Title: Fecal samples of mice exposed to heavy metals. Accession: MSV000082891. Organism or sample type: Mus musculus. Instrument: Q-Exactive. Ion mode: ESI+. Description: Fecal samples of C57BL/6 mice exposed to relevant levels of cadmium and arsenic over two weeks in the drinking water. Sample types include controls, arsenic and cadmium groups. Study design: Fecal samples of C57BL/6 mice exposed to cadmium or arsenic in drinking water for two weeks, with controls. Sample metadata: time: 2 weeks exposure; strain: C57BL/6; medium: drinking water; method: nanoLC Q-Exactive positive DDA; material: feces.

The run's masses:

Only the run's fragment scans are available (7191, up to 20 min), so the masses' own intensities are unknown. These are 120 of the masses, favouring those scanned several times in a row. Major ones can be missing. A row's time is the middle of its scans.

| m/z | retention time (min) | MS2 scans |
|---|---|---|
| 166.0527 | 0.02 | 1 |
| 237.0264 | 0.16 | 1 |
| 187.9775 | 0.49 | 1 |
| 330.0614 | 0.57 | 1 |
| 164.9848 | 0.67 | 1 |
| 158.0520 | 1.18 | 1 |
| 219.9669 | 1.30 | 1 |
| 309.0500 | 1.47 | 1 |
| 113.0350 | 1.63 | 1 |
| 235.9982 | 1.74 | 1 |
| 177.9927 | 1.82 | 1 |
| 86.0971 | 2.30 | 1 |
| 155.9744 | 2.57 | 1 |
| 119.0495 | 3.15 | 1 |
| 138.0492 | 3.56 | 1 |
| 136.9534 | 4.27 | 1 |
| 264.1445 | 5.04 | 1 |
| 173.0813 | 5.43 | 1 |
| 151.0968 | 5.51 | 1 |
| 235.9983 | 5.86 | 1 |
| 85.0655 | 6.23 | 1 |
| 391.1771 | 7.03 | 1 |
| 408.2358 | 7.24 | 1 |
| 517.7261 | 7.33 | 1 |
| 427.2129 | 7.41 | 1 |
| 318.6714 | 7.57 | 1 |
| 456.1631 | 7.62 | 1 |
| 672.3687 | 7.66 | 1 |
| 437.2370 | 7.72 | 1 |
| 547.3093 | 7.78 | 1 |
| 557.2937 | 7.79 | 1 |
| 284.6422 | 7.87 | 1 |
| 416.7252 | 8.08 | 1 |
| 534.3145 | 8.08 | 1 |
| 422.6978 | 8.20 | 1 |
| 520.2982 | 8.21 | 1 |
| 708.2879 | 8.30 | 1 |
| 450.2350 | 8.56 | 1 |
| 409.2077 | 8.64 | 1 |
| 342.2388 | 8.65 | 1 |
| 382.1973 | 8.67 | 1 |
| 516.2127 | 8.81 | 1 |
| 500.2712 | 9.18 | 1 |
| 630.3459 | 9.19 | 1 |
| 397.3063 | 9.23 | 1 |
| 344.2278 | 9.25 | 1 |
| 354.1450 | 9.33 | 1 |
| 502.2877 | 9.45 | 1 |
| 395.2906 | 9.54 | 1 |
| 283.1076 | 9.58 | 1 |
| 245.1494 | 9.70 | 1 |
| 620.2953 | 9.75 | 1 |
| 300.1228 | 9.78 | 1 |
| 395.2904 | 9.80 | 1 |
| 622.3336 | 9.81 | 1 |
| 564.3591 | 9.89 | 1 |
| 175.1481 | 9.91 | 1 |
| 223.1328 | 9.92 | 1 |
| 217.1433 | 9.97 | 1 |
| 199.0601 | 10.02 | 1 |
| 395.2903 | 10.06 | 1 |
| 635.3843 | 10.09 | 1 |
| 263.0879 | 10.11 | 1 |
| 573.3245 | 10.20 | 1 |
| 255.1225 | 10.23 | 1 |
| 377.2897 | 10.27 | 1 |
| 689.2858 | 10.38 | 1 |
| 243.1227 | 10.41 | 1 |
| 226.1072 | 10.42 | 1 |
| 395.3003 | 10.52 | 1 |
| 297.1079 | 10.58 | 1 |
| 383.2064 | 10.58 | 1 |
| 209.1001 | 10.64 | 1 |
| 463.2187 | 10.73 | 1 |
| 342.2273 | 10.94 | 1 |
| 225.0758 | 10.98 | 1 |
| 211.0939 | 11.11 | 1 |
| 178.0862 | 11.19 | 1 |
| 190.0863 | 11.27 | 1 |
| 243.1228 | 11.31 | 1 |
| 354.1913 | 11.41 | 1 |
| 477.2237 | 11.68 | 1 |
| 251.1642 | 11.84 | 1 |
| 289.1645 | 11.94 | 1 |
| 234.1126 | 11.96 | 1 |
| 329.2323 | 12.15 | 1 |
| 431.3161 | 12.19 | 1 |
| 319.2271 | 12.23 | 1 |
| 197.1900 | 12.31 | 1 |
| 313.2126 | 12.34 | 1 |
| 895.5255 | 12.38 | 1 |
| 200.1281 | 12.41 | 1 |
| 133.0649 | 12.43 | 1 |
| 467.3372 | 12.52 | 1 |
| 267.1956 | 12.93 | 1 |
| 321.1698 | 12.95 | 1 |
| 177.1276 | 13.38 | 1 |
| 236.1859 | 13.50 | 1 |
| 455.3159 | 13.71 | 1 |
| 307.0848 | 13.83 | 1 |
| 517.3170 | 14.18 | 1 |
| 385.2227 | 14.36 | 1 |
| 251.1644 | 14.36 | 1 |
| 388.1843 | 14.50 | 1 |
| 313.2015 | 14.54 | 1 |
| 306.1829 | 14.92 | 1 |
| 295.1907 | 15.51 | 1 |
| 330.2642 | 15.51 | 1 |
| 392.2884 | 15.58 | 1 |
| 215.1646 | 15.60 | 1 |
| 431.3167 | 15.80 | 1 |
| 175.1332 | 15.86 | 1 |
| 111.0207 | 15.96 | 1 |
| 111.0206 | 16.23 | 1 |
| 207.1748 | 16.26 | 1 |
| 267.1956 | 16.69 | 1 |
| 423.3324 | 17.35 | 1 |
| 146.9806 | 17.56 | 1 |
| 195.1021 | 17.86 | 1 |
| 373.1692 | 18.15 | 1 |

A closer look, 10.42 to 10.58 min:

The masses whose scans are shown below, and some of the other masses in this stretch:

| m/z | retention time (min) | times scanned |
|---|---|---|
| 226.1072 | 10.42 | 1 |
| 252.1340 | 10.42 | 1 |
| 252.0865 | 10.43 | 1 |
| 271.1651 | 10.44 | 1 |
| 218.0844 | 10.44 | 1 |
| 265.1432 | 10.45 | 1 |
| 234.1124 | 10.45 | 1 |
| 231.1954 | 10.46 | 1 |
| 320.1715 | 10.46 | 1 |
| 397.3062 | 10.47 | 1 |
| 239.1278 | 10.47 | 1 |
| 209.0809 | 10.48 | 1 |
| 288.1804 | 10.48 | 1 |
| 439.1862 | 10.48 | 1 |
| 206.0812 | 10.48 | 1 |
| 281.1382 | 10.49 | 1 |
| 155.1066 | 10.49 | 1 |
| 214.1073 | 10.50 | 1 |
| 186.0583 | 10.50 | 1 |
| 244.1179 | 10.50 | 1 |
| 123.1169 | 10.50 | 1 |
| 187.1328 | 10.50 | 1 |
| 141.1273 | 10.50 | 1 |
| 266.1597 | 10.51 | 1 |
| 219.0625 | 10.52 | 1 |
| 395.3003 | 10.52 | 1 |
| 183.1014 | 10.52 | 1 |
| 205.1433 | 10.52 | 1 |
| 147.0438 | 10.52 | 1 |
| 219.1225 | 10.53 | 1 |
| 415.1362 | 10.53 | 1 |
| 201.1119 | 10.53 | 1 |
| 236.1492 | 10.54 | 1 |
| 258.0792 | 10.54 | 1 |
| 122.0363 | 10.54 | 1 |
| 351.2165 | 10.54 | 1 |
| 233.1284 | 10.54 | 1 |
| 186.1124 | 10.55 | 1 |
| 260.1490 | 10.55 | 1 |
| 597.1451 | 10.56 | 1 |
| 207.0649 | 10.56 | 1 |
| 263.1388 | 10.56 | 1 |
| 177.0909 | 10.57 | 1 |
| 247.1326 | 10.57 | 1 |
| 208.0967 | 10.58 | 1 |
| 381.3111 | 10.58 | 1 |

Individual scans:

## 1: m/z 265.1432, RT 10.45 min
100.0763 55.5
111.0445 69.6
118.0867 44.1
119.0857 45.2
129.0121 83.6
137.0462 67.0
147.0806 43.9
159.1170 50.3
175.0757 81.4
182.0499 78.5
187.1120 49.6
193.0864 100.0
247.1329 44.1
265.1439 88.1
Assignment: Ion formula C15H21O4+; adduct and structure open.
Peak assignments:
  m/z 111.0445 C6H7O2+ (loss of C9H14O2)
  m/z 119.0857 C9H11+ (loss of C6H10O4)
  m/z 147.0806 C10H11O+ (loss of C5H10O3)
  m/z 159.1170 C12H15+ (loss of C3H6O4)
  m/z 175.0757 C11H11O2+ (loss of C4H10O2)
  m/z 187.1120 C13H15O+ (loss of C2H6O3)
  m/z 193.0864 C11H13O3+ (loss of C4H8O)
  m/z 247.1329 C15H19O3+ (loss of H2O)
  m/z 265.1439 precursor

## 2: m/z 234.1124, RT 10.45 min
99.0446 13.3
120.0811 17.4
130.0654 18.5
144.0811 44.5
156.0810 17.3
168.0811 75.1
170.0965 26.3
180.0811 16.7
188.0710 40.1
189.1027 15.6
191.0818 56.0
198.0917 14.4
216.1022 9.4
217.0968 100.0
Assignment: Ion C13H16NO3+, likely [M+H]+ of C13H15NO3; structure open.
Peak assignments:
  m/z 99.0446 C5H7O2+ (loss of C8H9NO)
  m/z 120.0811 C8H10N+ (loss of C5H6O3)
  m/z 130.0654 C9H8N+ (loss of C4H8O3)
  m/z 144.0811 C10H10N+ (loss of C3H6O3)
  m/z 156.0810 C11H10N+ (loss of C2H6O3)
  m/z 168.0811 C12H10N+
  m/z 170.0965 C12H12N+ (loss of CH2O2 + H2O)
  m/z 180.0811 C13H10N+ (loss of 3 H2O)
  m/z 188.0710 C11H10NO2+ (loss of C2H6O)
  m/z 198.0917 C13H12NO+ (loss of 2 H2O)
  m/z 216.1022 C13H14NO2+ (loss of H2O)

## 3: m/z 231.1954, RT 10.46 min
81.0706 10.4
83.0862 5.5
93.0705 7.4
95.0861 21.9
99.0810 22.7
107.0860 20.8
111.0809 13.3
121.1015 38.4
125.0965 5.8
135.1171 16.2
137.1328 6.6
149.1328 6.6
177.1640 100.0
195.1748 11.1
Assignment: Ion C13H27O3+, likely [M+H]+ of C13H26O3; structure open.
Peak assignments:
  m/z 81.0706 C6H9+
  m/z 83.0862 C6H11+ (loss of C7H16O3)
  m/z 93.0705 C7H9+
  m/z 95.0861 C7H11+
  m/z 99.0810 C6H11O+ (loss of C7H16O2)
  m/z 107.0860 C8H11+
  m/z 111.0809 C7H11O+
  m/z 121.1015 C9H13+
  m/z 125.0965 C8H13O+
  m/z 135.1171 C10H15+
  m/z 137.1328 C10H17+
  m/z 149.1328 C11H17+
  m/z 177.1640 C13H21+ (loss of 3 H2O)
  m/z 195.1748 C13H23O+ (loss of 2 H2O)

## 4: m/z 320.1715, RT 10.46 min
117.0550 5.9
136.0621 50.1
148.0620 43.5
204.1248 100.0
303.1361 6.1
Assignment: Ion C15H22N5O3+, likely [M+H]+ of C15H21N5O3; structure open.
Peak assignments:
  m/z 117.0550 C5H9O3+
  m/z 136.0621 C5H6N5+ (loss of C10H16O3)
  m/z 148.0620 C6H6N5+ (loss of C9H16O3)
  m/z 204.1248 C10H14N5+ (loss of C5H8O3)

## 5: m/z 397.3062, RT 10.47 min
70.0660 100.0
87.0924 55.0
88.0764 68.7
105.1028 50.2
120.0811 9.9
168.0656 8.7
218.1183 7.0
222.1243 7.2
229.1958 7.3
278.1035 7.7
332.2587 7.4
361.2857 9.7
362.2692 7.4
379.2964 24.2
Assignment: Ion formula C22H41N2O4+; adduct and structure open.
Peak assignments:
  m/z 70.0660 C4H8N+
  m/z 87.0924 C4H11N2+
  m/z 88.0764 C4H10NO+
  m/z 105.1028 C4H13N2O+
  m/z 120.0811 C8H10N+
  m/z 168.0656 C8H10NO3+
  m/z 218.1183 C13H16NO2+
  m/z 332.2587 C21H34NO2+
  m/z 361.2857 C22H37N2O2+ (loss of 2 H2O)
  m/z 362.2692 C22H36NO3+ (loss of H2O + NH3)
  m/z 379.2964 C22H39N2O3+ (loss of H2O)

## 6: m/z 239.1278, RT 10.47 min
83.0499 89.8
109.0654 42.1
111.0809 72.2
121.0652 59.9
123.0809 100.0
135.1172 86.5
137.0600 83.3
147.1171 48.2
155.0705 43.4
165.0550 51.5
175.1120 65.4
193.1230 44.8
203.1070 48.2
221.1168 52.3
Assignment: Best ion formula, uncertain: C13H19O4+.
Peak assignments:
  m/z 83.0499 C5H7O+ (loss of C8H12O3)
  m/z 109.0654 C7H9O+ (loss of C6H10O3)
  m/z 111.0809 C7H11O+ (loss of C6H8O3)
  m/z 121.0652 C8H9O+ (loss of C5H10O3)
  m/z 123.0809 C8H11O+ (loss of C5H8O3)
  m/z 135.1172 C10H15+ (loss of C3H4O4)
  m/z 137.0600 C8H9O2+ (loss of C5H10O2)
  m/z 147.1171 C11H15+ (loss of C2H4O4)
  m/z 155.0705 C8H11O3+ (loss of C5H8O)
  m/z 165.0550 C9H9O3+ (loss of C4H10O)
  m/z 175.1120 C12H15O+ (loss of CH2O2 + H2O)
  m/z 193.1230 C12H17O2+ (loss of CH2O2)
  m/z 203.1070 C13H15O2+ (loss of 2 H2O)

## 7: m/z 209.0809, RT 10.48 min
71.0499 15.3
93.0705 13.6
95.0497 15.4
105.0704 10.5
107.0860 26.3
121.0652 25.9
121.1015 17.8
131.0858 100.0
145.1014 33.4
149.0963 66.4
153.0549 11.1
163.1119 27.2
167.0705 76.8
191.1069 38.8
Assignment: Ion formula C11H13O4+; adduct and structure open.
Peak assignments:
  m/z 71.0499 C4H7O+ (loss of C7H6O3)
  m/z 93.0705 C7H9+ (loss of C4H4O4)
  m/z 95.0497 C6H7O+ (loss of C5H6O3)
  m/z 105.0704 C8H9+ (loss of C3H4O4)
  m/z 107.0860 C8H11+ (loss of C3H2O4)
  m/z 121.0652 C8H9O+ (loss of C3H4O3)
  m/z 121.1015 C9H13+ (loss of C2O4)
  m/z 131.0858 C10H11+ (loss of CH2O4)
  m/z 153.0549 C8H9O3+ (loss of C3H4O)
  m/z 167.0705 C9H11O3+ (loss of C2H2O)

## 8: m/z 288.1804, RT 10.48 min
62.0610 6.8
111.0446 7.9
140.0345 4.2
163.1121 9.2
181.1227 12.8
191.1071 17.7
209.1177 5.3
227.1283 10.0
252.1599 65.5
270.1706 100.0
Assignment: Ion C14H26NO5+, likely [M+H]+ of C14H25NO5; structure open.
Structure candidates for C14H25NO5 [M+H]+, most likely first:
  O=C(O)CCCCCCCC(=O)CCC(=O)NCCO (16%)
  none of these (84%)
Peak assignments:
  m/z 62.0610 C2H8NO+
  m/z 111.0446 C6H7O2+ (loss of C8H19NO3)
  m/z 140.0345 C6H6NO3+
  m/z 163.1121 C11H15O+
  m/z 181.1227 C11H17O2+ (loss of C3H9NO3)
  m/z 191.1071 C12H15O2+
  m/z 209.1177 C12H17O3+
  m/z 227.1283 C12H19O4+ (loss of C2H7NO)
  m/z 252.1599 C14H22NO3+ (loss of 2 H2O)
  m/z 270.1706 C14H24NO4+ (loss of H2O)

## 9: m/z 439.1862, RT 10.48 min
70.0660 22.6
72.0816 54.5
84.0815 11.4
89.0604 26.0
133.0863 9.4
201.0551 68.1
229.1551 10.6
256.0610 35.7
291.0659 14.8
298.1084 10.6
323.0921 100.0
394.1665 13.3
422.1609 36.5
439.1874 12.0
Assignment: Ion C24H27N2O6+, likely [M+H]+ of C24H26N2O6; structure open. This scan alone may not settle the call.
Peak assignments:
  m/z 70.0660 C4H8N+
  m/z 72.0816 C4H10N+
  m/z 84.0815 C5H10N+
  m/z 201.0551 C12H9O3+
  m/z 256.0610 C14H10NO4+ (loss of C10H17NO2)
  m/z 291.0659 C18H11O4+ (loss of C6H16N2O2)
  m/z 298.1084 C17H16NO4+ (loss of C7H11NO2)
  m/z 323.0921 C19H15O5+ (loss of C5H12N2O)
  m/z 394.1665 C23H24NO5+ (loss of CH3NO)
  m/z 422.1609 C24H24NO6+ (loss of NH3)
  m/z 439.1874 precursor

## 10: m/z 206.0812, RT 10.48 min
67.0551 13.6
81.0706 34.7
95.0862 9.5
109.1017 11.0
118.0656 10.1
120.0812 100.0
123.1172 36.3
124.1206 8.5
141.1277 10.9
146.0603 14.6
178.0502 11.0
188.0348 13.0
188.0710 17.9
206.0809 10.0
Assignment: Ion formula C11H12NO3+; adduct and structure open. Possibly formed in the source.
Peak assignments:
  m/z 67.0551 C5H7+ (loss of C6H5NO3)
  m/z 81.0706 C6H9+ (loss of C5H3NO3)
  m/z 118.0656 C8H8N+ (loss of C3H4O3)
  m/z 120.0812 C8H10N+ (loss of C3H2O3)
  m/z 146.0603 C9H8NO+ (loss of C2H4O2)
  m/z 178.0502 C9H8NO3+ (loss of C2H4)
  m/z 188.0710 C11H10NO2+ (loss of H2O)
  m/z 206.0809 precursor

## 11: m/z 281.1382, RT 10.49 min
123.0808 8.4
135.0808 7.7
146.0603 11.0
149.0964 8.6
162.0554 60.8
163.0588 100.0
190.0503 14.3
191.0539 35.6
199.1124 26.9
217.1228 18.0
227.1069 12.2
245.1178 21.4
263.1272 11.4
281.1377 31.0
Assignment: Ion C15H21O5+, likely [M+H]+ of C15H20O5; structure open.

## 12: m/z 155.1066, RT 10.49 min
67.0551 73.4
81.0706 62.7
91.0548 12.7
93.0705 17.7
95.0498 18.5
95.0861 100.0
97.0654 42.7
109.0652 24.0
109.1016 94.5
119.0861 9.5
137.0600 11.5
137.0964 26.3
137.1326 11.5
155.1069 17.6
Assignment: Ion formula C9H15O2+; adduct and structure open.
Peak assignments:
  m/z 67.0551 C5H7+ (loss of C4H8O2)
  m/z 81.0706 C6H9+ (loss of C3H6O2)
  m/z 91.0548 C7H7+
  m/z 93.0705 C7H9+ (loss of C2H6O2)
  m/z 95.0498 C6H7O+ (loss of C3H8O)
  m/z 95.0861 C7H11+ (loss of C2H4O2)
  m/z 97.0654 C6H9O+ (loss of C3H6O)
  m/z 109.0652 C7H9O+ (loss of C2H6O)
  m/z 109.1016 C8H13+ (loss of CH2O2)
  m/z 119.0861 C9H11+ (loss of 2 H2O)
  m/z 137.0964 C9H13O+ (loss of H2O)
  m/z 155.1069 precursor

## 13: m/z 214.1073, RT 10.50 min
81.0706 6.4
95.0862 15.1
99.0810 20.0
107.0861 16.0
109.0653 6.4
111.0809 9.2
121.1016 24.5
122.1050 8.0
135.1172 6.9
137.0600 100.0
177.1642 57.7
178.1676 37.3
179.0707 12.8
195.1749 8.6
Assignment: Ion C10H16NO4+, likely [M+NH4]+ of C10H12O4; structure open. This scan alone may not settle the call.
Peak assignments:
  m/z 81.0706 C6H9+ (loss of C4H7NO4)
  m/z 95.0862 C7H11+ (loss of C3H5NO4)
  m/z 99.0810 C6H11O+ (loss of C4H5NO3)
  m/z 107.0861 C8H11+ (loss of C2H5NO4)
  m/z 109.0653 C7H9O+ (loss of C3H7NO3)
  m/z 111.0809 C7H11O+ (loss of C3H5NO3)
  m/z 121.1016 C9H13+ (loss of CH3NO4)
  m/z 137.0600 C8H9O2+ (loss of C2H7NO2)
  m/z 179.0707 C10H11O3+ (loss of H2O + NH3)

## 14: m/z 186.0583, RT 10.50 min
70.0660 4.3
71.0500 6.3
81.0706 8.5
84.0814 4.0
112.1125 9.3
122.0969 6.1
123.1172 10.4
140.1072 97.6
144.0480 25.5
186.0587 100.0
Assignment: Losses from the precursor: C2H2O to 144.0480. Low-mass fragments fit 122.0969 C8H12N+, 81.0706 C6H9+, 71.0500 C4H7O+.

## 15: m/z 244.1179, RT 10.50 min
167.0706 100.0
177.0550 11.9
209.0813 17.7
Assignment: Ion C11H18NO5+, likely [M+NH4]+ of C11H14O5; structure open.
Structure candidates for C11H14O5 [M+NH4]+, most likely first:
  3-(3-methylfuran-2,5-diyl)-dipropionic acid, Cc1cc(CCC(=O)O)oc1CCC(=O)O (10%)
  none of these (90%)
Peak assignments:
  m/z 167.0706 C9H11O3+ (loss of C2H7NO2)
  m/z 177.0550 C10H9O3+
  m/z 209.0813 C11H13O4+ (loss of H2O + NH3)

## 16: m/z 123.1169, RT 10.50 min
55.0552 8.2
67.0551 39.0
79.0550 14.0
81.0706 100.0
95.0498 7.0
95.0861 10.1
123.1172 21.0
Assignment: Ion formula C9H15+; adduct and structure open.
Peak assignments:
  m/z 55.0552 C4H7+ (loss of C5H8)
  m/z 67.0551 C5H7+ (loss of C4H8)
  m/z 79.0550 C6H7+ (loss of C3H8)
  m/z 81.0706 C6H9+ (loss of C3H6)
  m/z 95.0861 C7H11+ (loss of C2H4)
  m/z 123.1172 precursor

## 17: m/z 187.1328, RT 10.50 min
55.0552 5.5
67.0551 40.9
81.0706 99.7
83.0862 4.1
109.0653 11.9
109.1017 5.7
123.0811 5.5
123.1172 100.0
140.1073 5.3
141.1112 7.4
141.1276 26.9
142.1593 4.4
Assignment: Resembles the [M+H]+ spectrum of 3-hydroxy-8-undecenoic acid (CCC=CCCCCC(O)CC(=O)O, m/z 201.1485); the precursor differs by -CH2. So [M+H]+ of C10H18O3. Likely change: one CH2 fewer (demethylated form or lower homolog). Treat the relationship as a lead only.
Peak assignments:
  m/z 55.0552 C4H7+ (loss of C6H12O3)
  m/z 67.0551 C5H7+ (loss of C5H12O3)
  m/z 81.0706 C6H9+ (loss of C4H10O3)
  m/z 83.0862 C6H11+ (loss of C4H8O3)
  m/z 109.0653 C7H9O+
  m/z 109.1017 C8H13+ (loss of C2H6O3)
  m/z 123.0811 C8H11O+
  m/z 123.1172 C9H15+ (loss of CH2O2 + H2O)
  m/z 141.1276 C9H17O+ (loss of CH2O2)

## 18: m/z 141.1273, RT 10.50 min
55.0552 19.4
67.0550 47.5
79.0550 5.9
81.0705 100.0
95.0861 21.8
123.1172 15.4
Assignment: Ion formula C9H17O+; adduct and structure open. Likely class: Organooxygen compounds.
Peak assignments:
  m/z 55.0552 C4H7+ (loss of C5H10O)
  m/z 67.0550 C5H7+ (loss of C4H10O)
  m/z 79.0550 C6H7+
  m/z 81.0705 C6H9+ (loss of C3H8O)
  m/z 95.0861 C7H11+ (loss of C2H6O)
  m/z 123.1172 C9H15+ (loss of H2O)

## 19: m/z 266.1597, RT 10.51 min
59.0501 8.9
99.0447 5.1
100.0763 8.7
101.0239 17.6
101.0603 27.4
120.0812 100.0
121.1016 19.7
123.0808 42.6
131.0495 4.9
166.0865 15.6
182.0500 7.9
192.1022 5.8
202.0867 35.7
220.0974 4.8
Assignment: Ion formula C11H24NO6+; adduct and structure open. This scan alone may not settle the call.
Peak assignments:
  m/z 59.0501 C3H7O+
  m/z 99.0447 C5H7O2+
  m/z 101.0239 C4H5O3+
  m/z 101.0603 C5H9O2+ (loss of C6H15NO4)
  m/z 121.1016 C9H13+
  m/z 123.0808 C8H11O+
  m/z 131.0495 C9H7O+
  m/z 166.0865 C9H12NO2+

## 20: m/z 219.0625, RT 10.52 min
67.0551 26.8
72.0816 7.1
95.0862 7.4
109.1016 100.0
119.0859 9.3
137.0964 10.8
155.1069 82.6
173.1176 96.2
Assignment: Comes out with scan 13, and together they fit one molecule, C10H12O4, as [M+NH4]+ there and [M+Na]+ here. From this scan alone: Low-mass fragments fit 119.0859 C9H11+, 95.0862 C7H11+, 67.0551 C5H7+.

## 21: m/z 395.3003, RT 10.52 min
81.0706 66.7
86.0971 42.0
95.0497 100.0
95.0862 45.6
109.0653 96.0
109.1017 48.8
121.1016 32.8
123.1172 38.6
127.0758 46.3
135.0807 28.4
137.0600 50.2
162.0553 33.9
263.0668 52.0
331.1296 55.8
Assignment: Low-mass fragments fit 123.1172 C9H15+, 121.1016 C9H13+, 109.1017 C8H13+, 109.0653 C7H9O+, 95.0862 C7H11+, 95.0497 C6H7O+, 86.0971 C5H12N+, 81.0706 C6H9+. Commonly read as 86.0971 (leucine or isoleucine immonium), though other structures fit.

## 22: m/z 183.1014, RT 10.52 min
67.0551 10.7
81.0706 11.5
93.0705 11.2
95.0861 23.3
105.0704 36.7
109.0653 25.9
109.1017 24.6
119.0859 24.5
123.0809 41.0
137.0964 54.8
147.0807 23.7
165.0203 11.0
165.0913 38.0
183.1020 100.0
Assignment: Ion formula C10H15O3+; adduct and structure open.
Peak assignments:
  m/z 67.0551 C5H7+ (loss of C5H8O3)
  m/z 81.0706 C6H9+ (loss of C4H6O3)
  m/z 93.0705 C7H9+ (loss of C3H6O3)
  m/z 95.0861 C7H11+ (loss of C3H4O3)
  m/z 105.0704 C8H9+ (loss of C2H6O3)
  m/z 109.0653 C7H9O+ (loss of C3H6O2)
  m/z 109.1017 C8H13+ (loss of C2H2O3)
  m/z 119.0859 C9H11+ (loss of CH2O2 + H2O)
  m/z 123.0809 C8H11O+ (loss of C2H4O2)
  m/z 137.0964 C9H13O+ (loss of CH2O2)
  m/z 147.0807 C10H11O+ (loss of 2 H2O)
  m/z 165.0913 C10H13O2+ (loss of H2O)
  m/z 183.1020 precursor

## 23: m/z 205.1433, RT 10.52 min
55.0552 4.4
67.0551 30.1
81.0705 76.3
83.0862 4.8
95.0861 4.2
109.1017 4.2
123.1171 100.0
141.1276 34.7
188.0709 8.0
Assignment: Ion C10H21O4+, likely [M+H]+ of C10H20O4; structure open.
Structure candidates for C10H20O4 [M+H]+, most likely first:
  2,10-dihydroxydecanoic acid, O=C(O)C(O)CCCCCCCCO (16%)
  none of these (84%)
Peak assignments:
  m/z 55.0552 C4H7+ (loss of C6H14O4)
  m/z 67.0551 C5H7+
  m/z 81.0705 C6H9+
  m/z 83.0862 C6H11+ (loss of C4H10O4)
  m/z 95.0861 C7H11+
  m/z 109.1017 C8H13+
  m/z 123.1171 C9H15+
  m/z 141.1276 C9H17O+ (loss of CH2O2 + H2O)

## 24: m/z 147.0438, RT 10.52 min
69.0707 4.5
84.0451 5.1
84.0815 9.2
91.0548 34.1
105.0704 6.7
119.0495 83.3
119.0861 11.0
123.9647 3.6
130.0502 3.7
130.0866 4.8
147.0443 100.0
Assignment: Losses from the precursor: CO to 119.0495. Low-mass fragments fit 91.0548 C7H7+, 84.0815 C5H10N+, 84.0451 C4H6NO+, 69.0707 C5H9+. Commonly read as 91.0548 (benzyl or tropylium), though other structures fit.

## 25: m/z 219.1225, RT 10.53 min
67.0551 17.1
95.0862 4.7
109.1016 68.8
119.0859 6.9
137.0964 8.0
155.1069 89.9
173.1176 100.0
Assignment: Ion C10H19O5+, likely [M+H]+ of C10H18O5; structure open.
Structure candidates for C10H18O5 [M+H]+, most likely first:
  2-Hydroxydecanedioic acid, O=C(O)CCCCCCCC(O)C(=O)O (44%)
  none of these (56%)
Peak assignments:
  m/z 67.0551 C5H7+ (loss of C5H12O5)
  m/z 95.0862 C7H11+ (loss of C3H8O5)
  m/z 109.1016 C8H13+ (loss of C2H6O5)
  m/z 119.0859 C9H11+
  m/z 137.0964 C9H13O+
  m/z 155.1069 C9H15O2+ (loss of CH2O2 + H2O)
  m/z 173.1176 C9H17O3+ (loss of CH2O2)

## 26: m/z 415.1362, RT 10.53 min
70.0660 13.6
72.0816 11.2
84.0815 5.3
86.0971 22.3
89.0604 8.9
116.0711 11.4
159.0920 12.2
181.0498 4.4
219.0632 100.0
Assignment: Comes out with scan 13, and the two masses fit one molecule, C10H12O4, as [M+NH4]+ there and [2M+Na]+ here. Without that clue: Ranked ion formulas (unconfirmed): C17H23N2O10+ 0.30; C18H27N2O5S2+ 0.10. Low-mass fragments fit 159.0920 C10H11N2+, 116.0711 C5H10NO2+, 89.0604 C4H9O2+, 86.0971 C5H12N+, 84.0815 C5H10N+, 72.0816 C4H10N+, 70.0660 C4H8N+. Commonly read as 86.0971 (leucine or isoleucine immonium), though other structures fit.

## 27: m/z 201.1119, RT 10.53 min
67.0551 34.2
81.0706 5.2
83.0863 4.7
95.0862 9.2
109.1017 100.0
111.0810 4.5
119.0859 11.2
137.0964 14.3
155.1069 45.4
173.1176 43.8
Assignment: Comes out with scan 25, and together they fit one molecule, C10H18O5, as [M+H]+ there and [M+H-H2O]+ here. So this ion is probably C10H17O4+.
Peak assignments:
  m/z 67.0551 C5H7+ (loss of C5H10O4)
  m/z 81.0706 C6H9+ (loss of C4H8O4)
  m/z 83.0863 C6H11+ (loss of C4H6O4)
  m/z 95.0862 C7H11+ (loss of C3H6O4)
  m/z 109.1017 C8H13+ (loss of C2H4O4)
  m/z 111.0810 C7H11O+ (loss of C3H6O3)
  m/z 119.0859 C9H11+
  m/z 137.0964 C9H13O+ (loss of CH2O2 + H2O)
  m/z 155.1069 C9H15O2+ (loss of CH2O2)
  m/z 173.1176 C9H17O3+ (loss of CO)

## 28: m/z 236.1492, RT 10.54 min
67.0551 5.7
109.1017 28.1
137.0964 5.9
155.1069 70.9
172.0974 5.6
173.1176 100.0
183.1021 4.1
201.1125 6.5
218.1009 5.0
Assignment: Comes out with scan 25, and together they fit one molecule, C10H18O5, as [M+H]+ there and [M+NH4]+ here. [M+NH4]+ of C10H18O5; best candidate, uncertain: 2-Hydroxydecanedioic acid, O=C(O)CCCCCCCC(O)C(=O)O.
Structure candidates for C10H18O5 [M+NH4]+, most likely first:
  2-Hydroxydecanedioic acid, O=C(O)CCCCCCCC(O)C(=O)O (53%)
  none of these (47%)
Peak assignments:
  m/z 67.0551 C5H7+
  m/z 109.1017 C8H13+
  m/z 137.0964 C9H13O+
  m/z 155.1069 C9H15O2+
  m/z 172.0974 C8H14NO3+
  m/z 173.1176 C9H17O3+ (loss of CH5NO2)
  m/z 183.1021 C10H15O3+ (loss of 2 H2O + NH3)
  m/z 201.1125 C10H17O4+ (loss of H2O + NH3)

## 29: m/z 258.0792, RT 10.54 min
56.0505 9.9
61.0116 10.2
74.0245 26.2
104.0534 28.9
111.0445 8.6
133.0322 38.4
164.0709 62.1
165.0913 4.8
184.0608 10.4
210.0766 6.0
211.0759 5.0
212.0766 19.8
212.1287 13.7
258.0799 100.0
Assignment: Ranked ion formulas (unconfirmed): C11H16NO4S+ 0.84. The first would be C11H15NO4S as [M+H]+. If C11H16NO4S+: assigned ions: 210.0766 C10H12NO4+, 184.0608 C8H10NO4+, 165.0913 C10H13O2+, 164.0709 C9H10NO2+, 133.0322 C5H9O2S+, 111.0445 C6H7O2+, 104.0534 C4H10NS+, 74.0245 C2H4NO2+, 61.0116 C2H5S+, 56.0505 C3H6N+.

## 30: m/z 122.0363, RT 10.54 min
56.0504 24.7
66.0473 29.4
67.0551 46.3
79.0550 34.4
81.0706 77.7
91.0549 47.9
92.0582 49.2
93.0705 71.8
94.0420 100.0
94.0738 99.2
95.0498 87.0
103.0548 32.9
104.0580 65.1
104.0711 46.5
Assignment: Losses from the precursor: CO to 94.0420. Low-mass fragments fit 67.0551 C5H7+, 56.0504 C3H6N+.

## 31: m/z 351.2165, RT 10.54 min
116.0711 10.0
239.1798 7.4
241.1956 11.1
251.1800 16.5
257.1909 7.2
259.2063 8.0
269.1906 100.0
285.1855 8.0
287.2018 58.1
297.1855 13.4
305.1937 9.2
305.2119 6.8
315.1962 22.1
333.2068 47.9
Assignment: Ion formula C20H31O5+; adduct and structure open. Likely class: Prenol lipids.
Peak assignments:
  m/z 239.1798 C18H23+
  m/z 241.1956 C18H25+ (loss of C2H6O5)
  m/z 251.1800 C19H23+
  m/z 257.1909 C18H25O+ (loss of C2H6O4)
  m/z 259.2063 C18H27O+ (loss of C2H4O4)
  m/z 269.1906 C19H25O+
  m/z 285.1855 C19H25O2+
  m/z 287.2018 C19H27O2+ (loss of CH2O2 + H2O)
  m/z 297.1855 C20H25O2+ (loss of 3 H2O)
  m/z 305.2119 C19H29O3+ (loss of CH2O2)
  m/z 315.1962 C20H27O3+ (loss of 2 H2O)
  m/z 333.2068 C20H29O4+ (loss of H2O)

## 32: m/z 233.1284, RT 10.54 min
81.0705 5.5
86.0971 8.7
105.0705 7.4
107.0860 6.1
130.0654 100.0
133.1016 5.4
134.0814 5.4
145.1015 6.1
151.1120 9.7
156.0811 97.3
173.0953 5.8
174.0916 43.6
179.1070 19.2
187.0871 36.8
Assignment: Best ion formula, uncertain: C13H17N2O2+. This spectrum alone may not be enough to confirm it.
Structure candidates for C13H16N2O2 [M+H]+, most likely first:
  N-acetyl-l-tryptophanol, CC(=O)NC(CO)Cc1c[nH]c2ccccc12 (38%)
  none of these (62%)
Peak assignments:
  m/z 81.0705 C6H9+ (loss of C7H8N2O2)
  m/z 86.0971 C5H12N+ (loss of C8H5NO2)
  m/z 105.0705 C8H9+ (loss of C5H8N2O2)
  m/z 107.0860 C8H11+ (loss of C5H6N2O2)
  m/z 130.0654 C9H8N+ (loss of C4H9NO2)
  m/z 133.1016 C10H13+ (loss of C3H4N2O2)
  m/z 145.1015 C11H13+ (loss of C2H4N2O2)
  m/z 151.1120 C10H15O+ (loss of C3H2N2O)
  m/z 156.0811 C11H10N+ (loss of C2H7NO2)
  m/z 174.0916 C11H12NO+ (loss of C2H5NO)
  m/z 179.1070 C11H15O2+ (loss of C2H2N2)
  m/z 187.0871 C11H11N2O+ (loss of C2H6O)

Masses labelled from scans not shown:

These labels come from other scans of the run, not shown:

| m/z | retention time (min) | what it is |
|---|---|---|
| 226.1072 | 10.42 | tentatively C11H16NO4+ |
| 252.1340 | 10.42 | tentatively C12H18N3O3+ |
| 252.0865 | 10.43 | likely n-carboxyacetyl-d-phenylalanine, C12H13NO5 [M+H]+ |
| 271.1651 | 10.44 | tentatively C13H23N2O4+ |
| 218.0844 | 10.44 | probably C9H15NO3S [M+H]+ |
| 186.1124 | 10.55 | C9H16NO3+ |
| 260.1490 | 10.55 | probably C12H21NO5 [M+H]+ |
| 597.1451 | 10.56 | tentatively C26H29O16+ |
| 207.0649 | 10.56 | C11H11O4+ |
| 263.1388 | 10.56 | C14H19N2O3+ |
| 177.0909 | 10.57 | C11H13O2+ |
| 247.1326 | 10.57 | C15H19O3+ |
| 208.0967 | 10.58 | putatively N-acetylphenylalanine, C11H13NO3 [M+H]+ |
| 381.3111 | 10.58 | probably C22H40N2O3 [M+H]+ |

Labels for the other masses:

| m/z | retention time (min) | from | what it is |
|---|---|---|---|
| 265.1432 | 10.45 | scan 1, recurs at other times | C15H21O4+ (perhaps background, or a peak's tail) |
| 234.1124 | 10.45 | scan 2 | probably C13H15NO3 [M+H]+ |
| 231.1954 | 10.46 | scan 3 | probably C13H26O3 [M+H]+ |
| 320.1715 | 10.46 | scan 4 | probably C15H21N5O3 [M+H]+ |
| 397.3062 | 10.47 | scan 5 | C22H41N2O4+ |
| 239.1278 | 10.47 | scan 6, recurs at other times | tentatively C13H19O4+ (perhaps background, or a peak's tail) |
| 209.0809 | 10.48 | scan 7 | C11H13O4+ |
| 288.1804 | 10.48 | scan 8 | probably C14H25NO5 [M+H]+ |
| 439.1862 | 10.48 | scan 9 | probably C24H26N2O6 [M+H]+ |
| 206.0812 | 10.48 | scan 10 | C11H12NO3+ |
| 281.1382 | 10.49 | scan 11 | probably C15H20O5 [M+H]+ |
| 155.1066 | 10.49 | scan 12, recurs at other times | C9H15O2+ (perhaps background, or a peak's tail) |
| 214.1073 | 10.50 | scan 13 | probably C10H12O4 [M+NH4]+ |
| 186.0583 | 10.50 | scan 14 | unknown |
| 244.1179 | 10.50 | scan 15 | probably C11H14O5 [M+NH4]+ |
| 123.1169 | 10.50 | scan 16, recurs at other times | C9H15+ (perhaps background, or a peak's tail) |
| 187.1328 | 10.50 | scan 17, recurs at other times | probably C10H18O3 [M+H]+ (perhaps background, or a peak's tail) |
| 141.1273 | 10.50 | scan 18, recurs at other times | C9H17O+ (perhaps background, or a peak's tail) |
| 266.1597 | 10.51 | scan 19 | probably C11H24NO6+ |
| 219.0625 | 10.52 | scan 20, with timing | probably [M+Na]+ of the molecule that gives 214.1073 (C10H12O4) |
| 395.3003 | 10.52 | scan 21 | unknown |
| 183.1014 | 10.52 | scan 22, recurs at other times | C10H15O3+ (perhaps background, or a peak's tail) |
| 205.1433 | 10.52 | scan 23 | probably C10H20O4 [M+H]+ |
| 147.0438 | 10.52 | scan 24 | unknown |
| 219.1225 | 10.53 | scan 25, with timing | probably [M+H]+ of the molecule that gives 236.1492 (tentatively 2-Hydroxydecanedioic acid) |
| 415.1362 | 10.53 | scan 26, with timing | probably [2M+Na]+ of the molecule that gives 214.1073 (C10H12O4) |
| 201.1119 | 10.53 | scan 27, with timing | probably [M+H-H2O]+ of the molecule that gives 236.1492 (tentatively 2-Hydroxydecanedioic acid) |
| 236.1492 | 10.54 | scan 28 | tentatively 2-Hydroxydecanedioic acid, C10H18O5 [M+NH4]+ |
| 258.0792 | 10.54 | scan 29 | unknown |
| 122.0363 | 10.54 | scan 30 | unknown |
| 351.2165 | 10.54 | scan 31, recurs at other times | C20H31O5+ (perhaps background, or a peak's tail) |
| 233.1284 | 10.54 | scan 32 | tentatively C13H17N2O2+ |

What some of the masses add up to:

- At 10.50 min, 3 masses probably come from one molecule, C10H12O4: 214.1073 [M+NH4]+, 219.0625 [M+Na]+ and 415.1362 [2M+Na]+.
- At 10.54 min, 3 masses probably come from one molecule, tentatively 2-Hydroxydecanedioic acid (C10H18O5): 236.1492 [M+NH4]+, 219.1225 [M+H]+ and 201.1119 [M+H-H2O]+.